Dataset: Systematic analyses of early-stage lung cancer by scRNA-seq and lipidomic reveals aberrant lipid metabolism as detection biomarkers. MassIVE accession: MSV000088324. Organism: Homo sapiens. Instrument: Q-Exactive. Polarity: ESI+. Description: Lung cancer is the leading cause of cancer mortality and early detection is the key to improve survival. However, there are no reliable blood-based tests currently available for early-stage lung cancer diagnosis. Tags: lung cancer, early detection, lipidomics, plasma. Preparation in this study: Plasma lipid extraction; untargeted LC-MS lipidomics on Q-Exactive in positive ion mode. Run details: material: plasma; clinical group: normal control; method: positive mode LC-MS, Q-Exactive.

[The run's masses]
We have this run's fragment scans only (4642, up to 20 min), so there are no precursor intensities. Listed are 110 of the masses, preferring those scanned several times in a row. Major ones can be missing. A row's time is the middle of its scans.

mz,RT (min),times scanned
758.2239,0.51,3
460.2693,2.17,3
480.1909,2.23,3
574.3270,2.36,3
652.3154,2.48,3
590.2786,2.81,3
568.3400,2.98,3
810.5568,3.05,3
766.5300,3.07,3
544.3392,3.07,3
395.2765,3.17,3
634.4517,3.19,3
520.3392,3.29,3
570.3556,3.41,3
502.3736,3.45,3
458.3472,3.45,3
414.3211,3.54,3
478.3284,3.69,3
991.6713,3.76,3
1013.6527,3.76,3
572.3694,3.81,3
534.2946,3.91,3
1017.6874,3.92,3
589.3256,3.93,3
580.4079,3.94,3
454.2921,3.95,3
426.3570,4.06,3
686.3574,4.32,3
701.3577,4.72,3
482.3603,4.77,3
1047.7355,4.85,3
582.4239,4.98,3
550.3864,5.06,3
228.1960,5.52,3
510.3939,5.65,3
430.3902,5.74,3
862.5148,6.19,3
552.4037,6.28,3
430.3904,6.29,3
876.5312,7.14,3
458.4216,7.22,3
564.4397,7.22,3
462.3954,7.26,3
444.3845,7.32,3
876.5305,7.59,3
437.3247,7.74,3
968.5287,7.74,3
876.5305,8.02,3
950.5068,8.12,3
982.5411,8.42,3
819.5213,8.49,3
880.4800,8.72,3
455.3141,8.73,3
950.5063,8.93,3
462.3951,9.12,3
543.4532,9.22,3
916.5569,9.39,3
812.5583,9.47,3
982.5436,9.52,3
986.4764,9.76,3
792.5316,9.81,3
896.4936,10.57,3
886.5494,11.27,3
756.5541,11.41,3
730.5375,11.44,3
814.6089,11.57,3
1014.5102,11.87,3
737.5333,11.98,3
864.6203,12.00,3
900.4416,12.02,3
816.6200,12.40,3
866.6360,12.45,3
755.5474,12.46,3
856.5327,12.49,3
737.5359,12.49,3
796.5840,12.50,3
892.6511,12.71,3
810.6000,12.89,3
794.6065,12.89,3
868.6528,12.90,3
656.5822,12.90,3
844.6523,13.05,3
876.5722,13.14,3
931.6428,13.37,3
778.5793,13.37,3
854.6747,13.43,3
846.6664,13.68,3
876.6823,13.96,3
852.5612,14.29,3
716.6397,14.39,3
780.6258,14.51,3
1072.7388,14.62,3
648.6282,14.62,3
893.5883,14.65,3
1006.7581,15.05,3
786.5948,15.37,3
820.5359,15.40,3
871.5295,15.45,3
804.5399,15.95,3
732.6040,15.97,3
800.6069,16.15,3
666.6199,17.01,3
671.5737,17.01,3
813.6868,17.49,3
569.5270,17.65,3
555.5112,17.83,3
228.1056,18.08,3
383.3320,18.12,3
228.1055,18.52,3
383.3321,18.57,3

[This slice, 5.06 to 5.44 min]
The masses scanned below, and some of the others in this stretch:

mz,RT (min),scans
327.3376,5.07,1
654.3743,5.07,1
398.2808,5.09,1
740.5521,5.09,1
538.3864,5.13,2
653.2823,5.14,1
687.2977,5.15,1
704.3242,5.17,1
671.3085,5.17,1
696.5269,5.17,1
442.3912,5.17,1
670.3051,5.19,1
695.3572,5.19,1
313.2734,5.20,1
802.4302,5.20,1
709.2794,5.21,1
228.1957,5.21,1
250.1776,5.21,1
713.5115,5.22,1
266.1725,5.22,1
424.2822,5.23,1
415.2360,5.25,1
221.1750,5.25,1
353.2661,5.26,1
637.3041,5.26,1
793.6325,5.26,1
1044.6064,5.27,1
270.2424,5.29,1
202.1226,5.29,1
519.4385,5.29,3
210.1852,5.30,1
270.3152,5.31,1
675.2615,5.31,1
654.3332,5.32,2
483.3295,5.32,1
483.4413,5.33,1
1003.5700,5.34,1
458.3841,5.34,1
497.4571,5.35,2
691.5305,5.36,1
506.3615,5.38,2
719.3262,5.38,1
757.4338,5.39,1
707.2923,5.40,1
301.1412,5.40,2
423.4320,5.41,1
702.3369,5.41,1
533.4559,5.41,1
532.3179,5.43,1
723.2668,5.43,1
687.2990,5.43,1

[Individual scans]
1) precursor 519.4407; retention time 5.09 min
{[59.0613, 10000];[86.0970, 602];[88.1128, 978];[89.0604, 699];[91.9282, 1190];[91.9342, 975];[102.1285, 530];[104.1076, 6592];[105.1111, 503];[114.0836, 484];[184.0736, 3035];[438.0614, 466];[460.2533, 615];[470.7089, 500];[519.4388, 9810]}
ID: Fragments with one fitting formula: 104.1076 C5H14NO+, 89.0604 C4H9O2+, 88.1128 C5H14N+, 86.0970 C5H12N+, 59.0613 C2H7N2+. Often a marker: 104.1076 (choline); isomers are possible.

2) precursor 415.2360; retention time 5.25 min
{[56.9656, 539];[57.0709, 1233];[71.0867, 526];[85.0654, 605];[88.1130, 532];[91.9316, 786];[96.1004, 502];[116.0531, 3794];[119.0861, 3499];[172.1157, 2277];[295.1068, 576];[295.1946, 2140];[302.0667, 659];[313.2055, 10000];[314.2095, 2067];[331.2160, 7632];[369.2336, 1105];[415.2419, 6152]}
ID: Precursor loses CH2O2 to 369.2336. Fragments with one fitting formula: 119.0861 C9H11+, 88.1130 C5H14N+, 71.0867 C5H11+, 57.0709 C4H9+. Tentative formulas, best first: C19H35N4O4S+ 0.09.

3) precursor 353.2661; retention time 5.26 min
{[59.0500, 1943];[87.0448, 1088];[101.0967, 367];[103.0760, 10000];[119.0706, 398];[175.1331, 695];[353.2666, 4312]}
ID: Fragments with one fitting formula: 87.0448 C4H7O2+, 59.0500 C3H7O+. Tentative formulas, best first: C21H37O4+ 0.39.

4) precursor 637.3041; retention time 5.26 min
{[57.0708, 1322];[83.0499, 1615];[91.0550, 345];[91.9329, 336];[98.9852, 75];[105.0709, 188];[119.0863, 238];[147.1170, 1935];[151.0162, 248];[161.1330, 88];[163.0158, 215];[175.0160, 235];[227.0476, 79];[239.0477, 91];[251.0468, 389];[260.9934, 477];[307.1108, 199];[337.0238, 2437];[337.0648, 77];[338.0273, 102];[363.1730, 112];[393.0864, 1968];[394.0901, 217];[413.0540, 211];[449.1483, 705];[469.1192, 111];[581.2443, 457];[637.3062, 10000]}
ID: Precursor loses C4H8 to 581.2443. Ion formula probably C23H46N6NaO13+. This scan alone may not settle the call.

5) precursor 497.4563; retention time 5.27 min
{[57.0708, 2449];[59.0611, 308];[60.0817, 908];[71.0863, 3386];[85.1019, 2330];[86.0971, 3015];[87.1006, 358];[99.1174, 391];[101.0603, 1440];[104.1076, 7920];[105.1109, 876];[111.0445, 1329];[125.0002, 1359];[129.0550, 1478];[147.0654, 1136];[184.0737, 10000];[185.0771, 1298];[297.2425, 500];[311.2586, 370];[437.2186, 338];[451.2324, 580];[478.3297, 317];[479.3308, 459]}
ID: Fragments with one fitting formula: 104.1076 C5H14NO+, 86.0971 C5H12N+, 85.1019 C6H13+, 71.0863 C5H11+, 57.0708 C4H9+. Often a marker: 104.1076 (choline); isomers are possible.

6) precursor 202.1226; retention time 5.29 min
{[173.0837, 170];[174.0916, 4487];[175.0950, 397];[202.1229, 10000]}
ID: Precursor loses C2H4 to 174.0916. [M+H]+ of C13H15NO; best candidate, uncertain: 6-ethoxy-2,4-dimethylquinoline, CCOc1ccc2nc(C)cc(C)c2c1.
Candidates for C13H15NO [M+H]+, with the chance of each: 6-ethoxy-2,4-dimethylquinoline, CCOc1ccc2nc(C)cc(C)c2c1 0.66; not listed 0.34

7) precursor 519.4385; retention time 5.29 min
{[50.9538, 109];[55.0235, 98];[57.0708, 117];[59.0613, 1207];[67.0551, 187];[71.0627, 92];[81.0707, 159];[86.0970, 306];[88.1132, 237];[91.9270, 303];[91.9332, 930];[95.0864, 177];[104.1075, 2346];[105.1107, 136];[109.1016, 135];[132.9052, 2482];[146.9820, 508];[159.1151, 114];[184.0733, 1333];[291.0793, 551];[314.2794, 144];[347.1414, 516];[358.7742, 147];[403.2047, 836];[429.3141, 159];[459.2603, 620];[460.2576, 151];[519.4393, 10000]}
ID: Fragments with one fitting formula: 104.1075 C5H14NO+, 88.1132 C5H14N+, 86.0970 C5H12N+, 67.0551 C5H7+, 59.0613 C2H7N2+. Often a marker: 104.1075 (choline); isomers are possible.

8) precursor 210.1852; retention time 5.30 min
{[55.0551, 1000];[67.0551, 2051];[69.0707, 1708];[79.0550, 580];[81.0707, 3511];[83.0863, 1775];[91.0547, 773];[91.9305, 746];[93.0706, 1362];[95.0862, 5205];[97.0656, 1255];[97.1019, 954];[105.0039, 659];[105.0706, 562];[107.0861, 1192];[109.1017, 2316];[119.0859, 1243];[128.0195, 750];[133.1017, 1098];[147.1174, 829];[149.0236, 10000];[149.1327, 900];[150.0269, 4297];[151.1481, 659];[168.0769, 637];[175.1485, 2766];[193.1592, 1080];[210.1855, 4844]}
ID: Precursor loses NH3 to 193.1592, H2O + NH3 to 175.1485. The ion is C13H24NO+. This scan alone may not settle the call.

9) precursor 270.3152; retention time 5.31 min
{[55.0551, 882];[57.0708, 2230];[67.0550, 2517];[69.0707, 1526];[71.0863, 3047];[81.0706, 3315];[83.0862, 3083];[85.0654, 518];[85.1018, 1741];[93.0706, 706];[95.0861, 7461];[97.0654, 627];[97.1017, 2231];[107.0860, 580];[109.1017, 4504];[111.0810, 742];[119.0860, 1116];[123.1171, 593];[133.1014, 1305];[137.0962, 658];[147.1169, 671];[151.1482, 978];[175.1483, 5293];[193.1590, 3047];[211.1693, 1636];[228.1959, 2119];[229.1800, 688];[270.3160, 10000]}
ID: Assigned product ions: 97.1017 C7H13+, 83.0862 C6H11+, 71.0863 C5H11+, 57.0708 C4H9+. The ion is C18H40N+.

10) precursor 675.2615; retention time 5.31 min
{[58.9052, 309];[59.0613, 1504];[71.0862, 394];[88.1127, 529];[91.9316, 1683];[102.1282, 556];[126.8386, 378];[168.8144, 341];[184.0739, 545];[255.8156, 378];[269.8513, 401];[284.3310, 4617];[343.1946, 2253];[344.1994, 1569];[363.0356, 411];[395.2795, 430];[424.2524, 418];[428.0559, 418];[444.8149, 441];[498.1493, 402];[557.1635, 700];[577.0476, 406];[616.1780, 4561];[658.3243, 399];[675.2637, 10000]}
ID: Ion formula probably C33H50KO8P2+. Another ion of the same compound would help confirm this.

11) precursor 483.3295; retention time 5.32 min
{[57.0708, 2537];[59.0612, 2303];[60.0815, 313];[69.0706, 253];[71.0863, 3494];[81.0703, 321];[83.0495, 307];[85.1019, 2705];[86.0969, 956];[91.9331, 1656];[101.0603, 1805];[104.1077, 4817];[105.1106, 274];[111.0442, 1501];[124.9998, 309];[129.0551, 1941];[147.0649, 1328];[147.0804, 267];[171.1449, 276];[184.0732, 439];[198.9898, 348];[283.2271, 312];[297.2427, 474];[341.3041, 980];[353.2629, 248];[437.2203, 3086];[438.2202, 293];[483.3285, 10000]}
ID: Fragments with one fitting formula: 104.1077 C5H14NO+, 85.1019 C6H13+, 71.0863 C5H11+, 59.0612 C2H7N2+, 57.0708 C4H9+. Often a marker: 104.1077 (choline); isomers are possible.

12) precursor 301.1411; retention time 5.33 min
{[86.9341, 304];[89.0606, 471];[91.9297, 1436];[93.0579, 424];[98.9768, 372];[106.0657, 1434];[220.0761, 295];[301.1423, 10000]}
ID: Fragments with one fitting formula: 106.0657 C7H8N+, 89.0606 C4H9O2+. Often a marker: 89.0606 (polyethylene glycol unit); isomers are possible.

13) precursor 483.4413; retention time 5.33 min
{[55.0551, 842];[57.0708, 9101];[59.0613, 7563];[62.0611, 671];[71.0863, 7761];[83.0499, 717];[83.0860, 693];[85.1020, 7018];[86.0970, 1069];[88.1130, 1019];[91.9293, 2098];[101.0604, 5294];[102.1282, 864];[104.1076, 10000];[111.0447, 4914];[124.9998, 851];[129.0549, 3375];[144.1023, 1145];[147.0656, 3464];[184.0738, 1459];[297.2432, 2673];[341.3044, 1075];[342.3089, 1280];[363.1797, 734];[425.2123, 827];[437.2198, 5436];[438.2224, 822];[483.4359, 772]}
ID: Fragments with one fitting formula: 104.1076 C5H14NO+, 85.1020 C6H13+, 71.0863 C5H11+, 59.0613 C2H7N2+, 57.0708 C4H9+. Often a marker: 104.1076 (choline); isomers are possible.

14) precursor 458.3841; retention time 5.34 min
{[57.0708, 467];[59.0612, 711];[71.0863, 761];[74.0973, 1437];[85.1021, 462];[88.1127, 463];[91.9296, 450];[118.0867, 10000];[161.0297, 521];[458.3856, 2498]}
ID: Fragments with one fitting formula: 118.0867 C5H12NO2+, 74.0973 C4H12N+, 71.0863 C5H11+, 59.0612 C2H7N2+. Tentative formulas, best first: C26H52NO5+ 0.45. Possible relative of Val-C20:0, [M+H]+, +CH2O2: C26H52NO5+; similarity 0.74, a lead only.

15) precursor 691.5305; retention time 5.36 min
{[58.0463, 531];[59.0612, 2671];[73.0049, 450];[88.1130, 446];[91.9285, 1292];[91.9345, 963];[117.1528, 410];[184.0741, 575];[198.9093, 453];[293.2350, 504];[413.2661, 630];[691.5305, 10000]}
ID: Fragments with one fitting formula: 88.1130 C5H14N+, 59.0612 C2H7N2+.

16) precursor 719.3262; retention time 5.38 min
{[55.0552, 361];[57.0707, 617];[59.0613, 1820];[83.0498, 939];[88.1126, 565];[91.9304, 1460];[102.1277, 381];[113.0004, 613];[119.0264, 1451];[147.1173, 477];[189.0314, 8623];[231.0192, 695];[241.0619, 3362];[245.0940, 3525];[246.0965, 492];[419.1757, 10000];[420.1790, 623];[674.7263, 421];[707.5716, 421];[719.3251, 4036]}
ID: Fragments with one fitting formula: 88.1126 C5H14N+, 59.0613 C2H7N2+, 57.0707 C4H9+.

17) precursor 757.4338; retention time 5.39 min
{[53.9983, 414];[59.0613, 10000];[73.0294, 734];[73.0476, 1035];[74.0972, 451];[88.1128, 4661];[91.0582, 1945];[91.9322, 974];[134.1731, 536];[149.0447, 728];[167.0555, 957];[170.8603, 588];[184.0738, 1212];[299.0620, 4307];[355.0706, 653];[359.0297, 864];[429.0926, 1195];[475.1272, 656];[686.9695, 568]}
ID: Fragments with one fitting formula: 88.1128 C5H14N+, 73.0294 C3H5O2+, 59.0613 C2H7N2+.

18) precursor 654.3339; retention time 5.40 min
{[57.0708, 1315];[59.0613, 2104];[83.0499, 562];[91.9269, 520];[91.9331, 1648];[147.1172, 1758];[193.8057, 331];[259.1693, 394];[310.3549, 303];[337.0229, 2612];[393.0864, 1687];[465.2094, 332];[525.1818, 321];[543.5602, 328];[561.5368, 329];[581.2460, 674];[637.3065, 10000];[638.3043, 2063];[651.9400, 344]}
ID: Precursor loses NH3 to 637.3065. Ion formula probably C33H54NO8P2+.

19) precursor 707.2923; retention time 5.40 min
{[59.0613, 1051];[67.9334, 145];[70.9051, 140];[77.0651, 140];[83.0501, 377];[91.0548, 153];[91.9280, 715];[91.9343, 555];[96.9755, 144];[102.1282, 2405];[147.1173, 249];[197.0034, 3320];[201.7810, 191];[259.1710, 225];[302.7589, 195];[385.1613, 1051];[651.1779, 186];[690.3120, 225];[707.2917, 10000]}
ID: Fragments with one fitting formula: 102.1282 C6H16N+, 59.0613 C2H7N2+.

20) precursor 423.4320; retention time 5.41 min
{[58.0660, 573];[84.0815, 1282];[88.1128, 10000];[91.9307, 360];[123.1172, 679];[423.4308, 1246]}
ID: Assigned product ions: 123.1172 C9H15+, 88.1128 C5H14N+, 84.0815 C5H10N+. [M+H]+ of C27H54N2O; probably N-(2,2,6,6-tetramethylpiperidin-4-yl)octadecanamide, CCCCCCCCCCCCCCCCCC(=O)NC1CC(C)(C)NC(C)(C)C1 or a near isomer.

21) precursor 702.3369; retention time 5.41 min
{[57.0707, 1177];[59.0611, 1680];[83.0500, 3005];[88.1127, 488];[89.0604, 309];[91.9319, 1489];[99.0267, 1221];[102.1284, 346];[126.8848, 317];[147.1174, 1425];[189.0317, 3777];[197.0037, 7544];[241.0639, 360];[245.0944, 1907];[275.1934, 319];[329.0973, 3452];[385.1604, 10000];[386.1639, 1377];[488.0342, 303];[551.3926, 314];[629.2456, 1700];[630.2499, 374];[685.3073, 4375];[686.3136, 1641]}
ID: Fragments with one fitting formula: 59.0611 C2H7N2+, 57.0707 C4H9+. Tentative formulas, best first: C40H52N3O4S2+ 0.79; C39H48N3O9+ 0.15.

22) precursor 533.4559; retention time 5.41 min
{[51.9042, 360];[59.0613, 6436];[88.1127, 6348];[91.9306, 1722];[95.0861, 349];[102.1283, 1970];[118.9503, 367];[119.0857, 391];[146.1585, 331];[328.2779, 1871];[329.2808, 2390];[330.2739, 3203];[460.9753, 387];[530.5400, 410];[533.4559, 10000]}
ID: The ion is C32H62NaO4+. Another ion of the same compound would help confirm this.

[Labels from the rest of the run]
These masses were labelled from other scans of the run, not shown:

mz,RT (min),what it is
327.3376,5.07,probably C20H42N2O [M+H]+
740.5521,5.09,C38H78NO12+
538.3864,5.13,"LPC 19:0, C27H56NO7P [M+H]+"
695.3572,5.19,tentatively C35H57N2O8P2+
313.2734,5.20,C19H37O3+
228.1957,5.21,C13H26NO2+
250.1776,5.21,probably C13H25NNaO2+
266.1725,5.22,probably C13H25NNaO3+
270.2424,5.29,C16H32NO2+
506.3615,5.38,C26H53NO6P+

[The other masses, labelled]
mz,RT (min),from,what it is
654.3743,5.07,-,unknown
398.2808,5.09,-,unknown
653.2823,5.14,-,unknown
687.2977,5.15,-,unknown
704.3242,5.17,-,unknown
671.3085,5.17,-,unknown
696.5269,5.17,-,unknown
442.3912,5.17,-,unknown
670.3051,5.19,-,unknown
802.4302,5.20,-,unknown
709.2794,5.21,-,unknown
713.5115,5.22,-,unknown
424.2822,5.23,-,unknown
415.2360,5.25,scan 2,unknown
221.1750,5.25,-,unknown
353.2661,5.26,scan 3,unknown
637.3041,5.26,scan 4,tentatively C23H46N6NaO13+
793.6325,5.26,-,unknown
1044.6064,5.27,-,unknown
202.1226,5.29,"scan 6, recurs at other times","tentatively 6-ethoxy-2,4-dimethylquinoline, C13H15NO [M+H]+ (perhaps background, or a peak's tail)"
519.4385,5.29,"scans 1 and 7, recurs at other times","unknown (perhaps background, or a peak's tail)"
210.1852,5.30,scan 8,probably C13H24NO+
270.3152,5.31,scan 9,probably C18H40N+
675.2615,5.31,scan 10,tentatively C33H50KO8P2+
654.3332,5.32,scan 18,tentatively C33H54NO8P2+
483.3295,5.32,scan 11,unknown
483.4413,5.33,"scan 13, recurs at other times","unknown (perhaps background, or a peak's tail)"
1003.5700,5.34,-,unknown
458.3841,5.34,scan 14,unknown
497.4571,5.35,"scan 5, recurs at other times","unknown (perhaps background, or a peak's tail)"
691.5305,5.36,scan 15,unknown
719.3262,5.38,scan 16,unknown
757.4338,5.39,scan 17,unknown
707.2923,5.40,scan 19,unknown
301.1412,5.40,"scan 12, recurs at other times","unknown (perhaps background, or a peak's tail)"
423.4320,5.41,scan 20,"likely N-(2,2,6,6-tetramethylpiperidin-4-yl)octadecanamide or an isomer, C27H54N2O [M+H]+, usually a lab contaminant"
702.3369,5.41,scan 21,unknown
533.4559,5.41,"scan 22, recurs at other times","probably C32H62NaO4+ (perhaps background, or a peak's tail)"
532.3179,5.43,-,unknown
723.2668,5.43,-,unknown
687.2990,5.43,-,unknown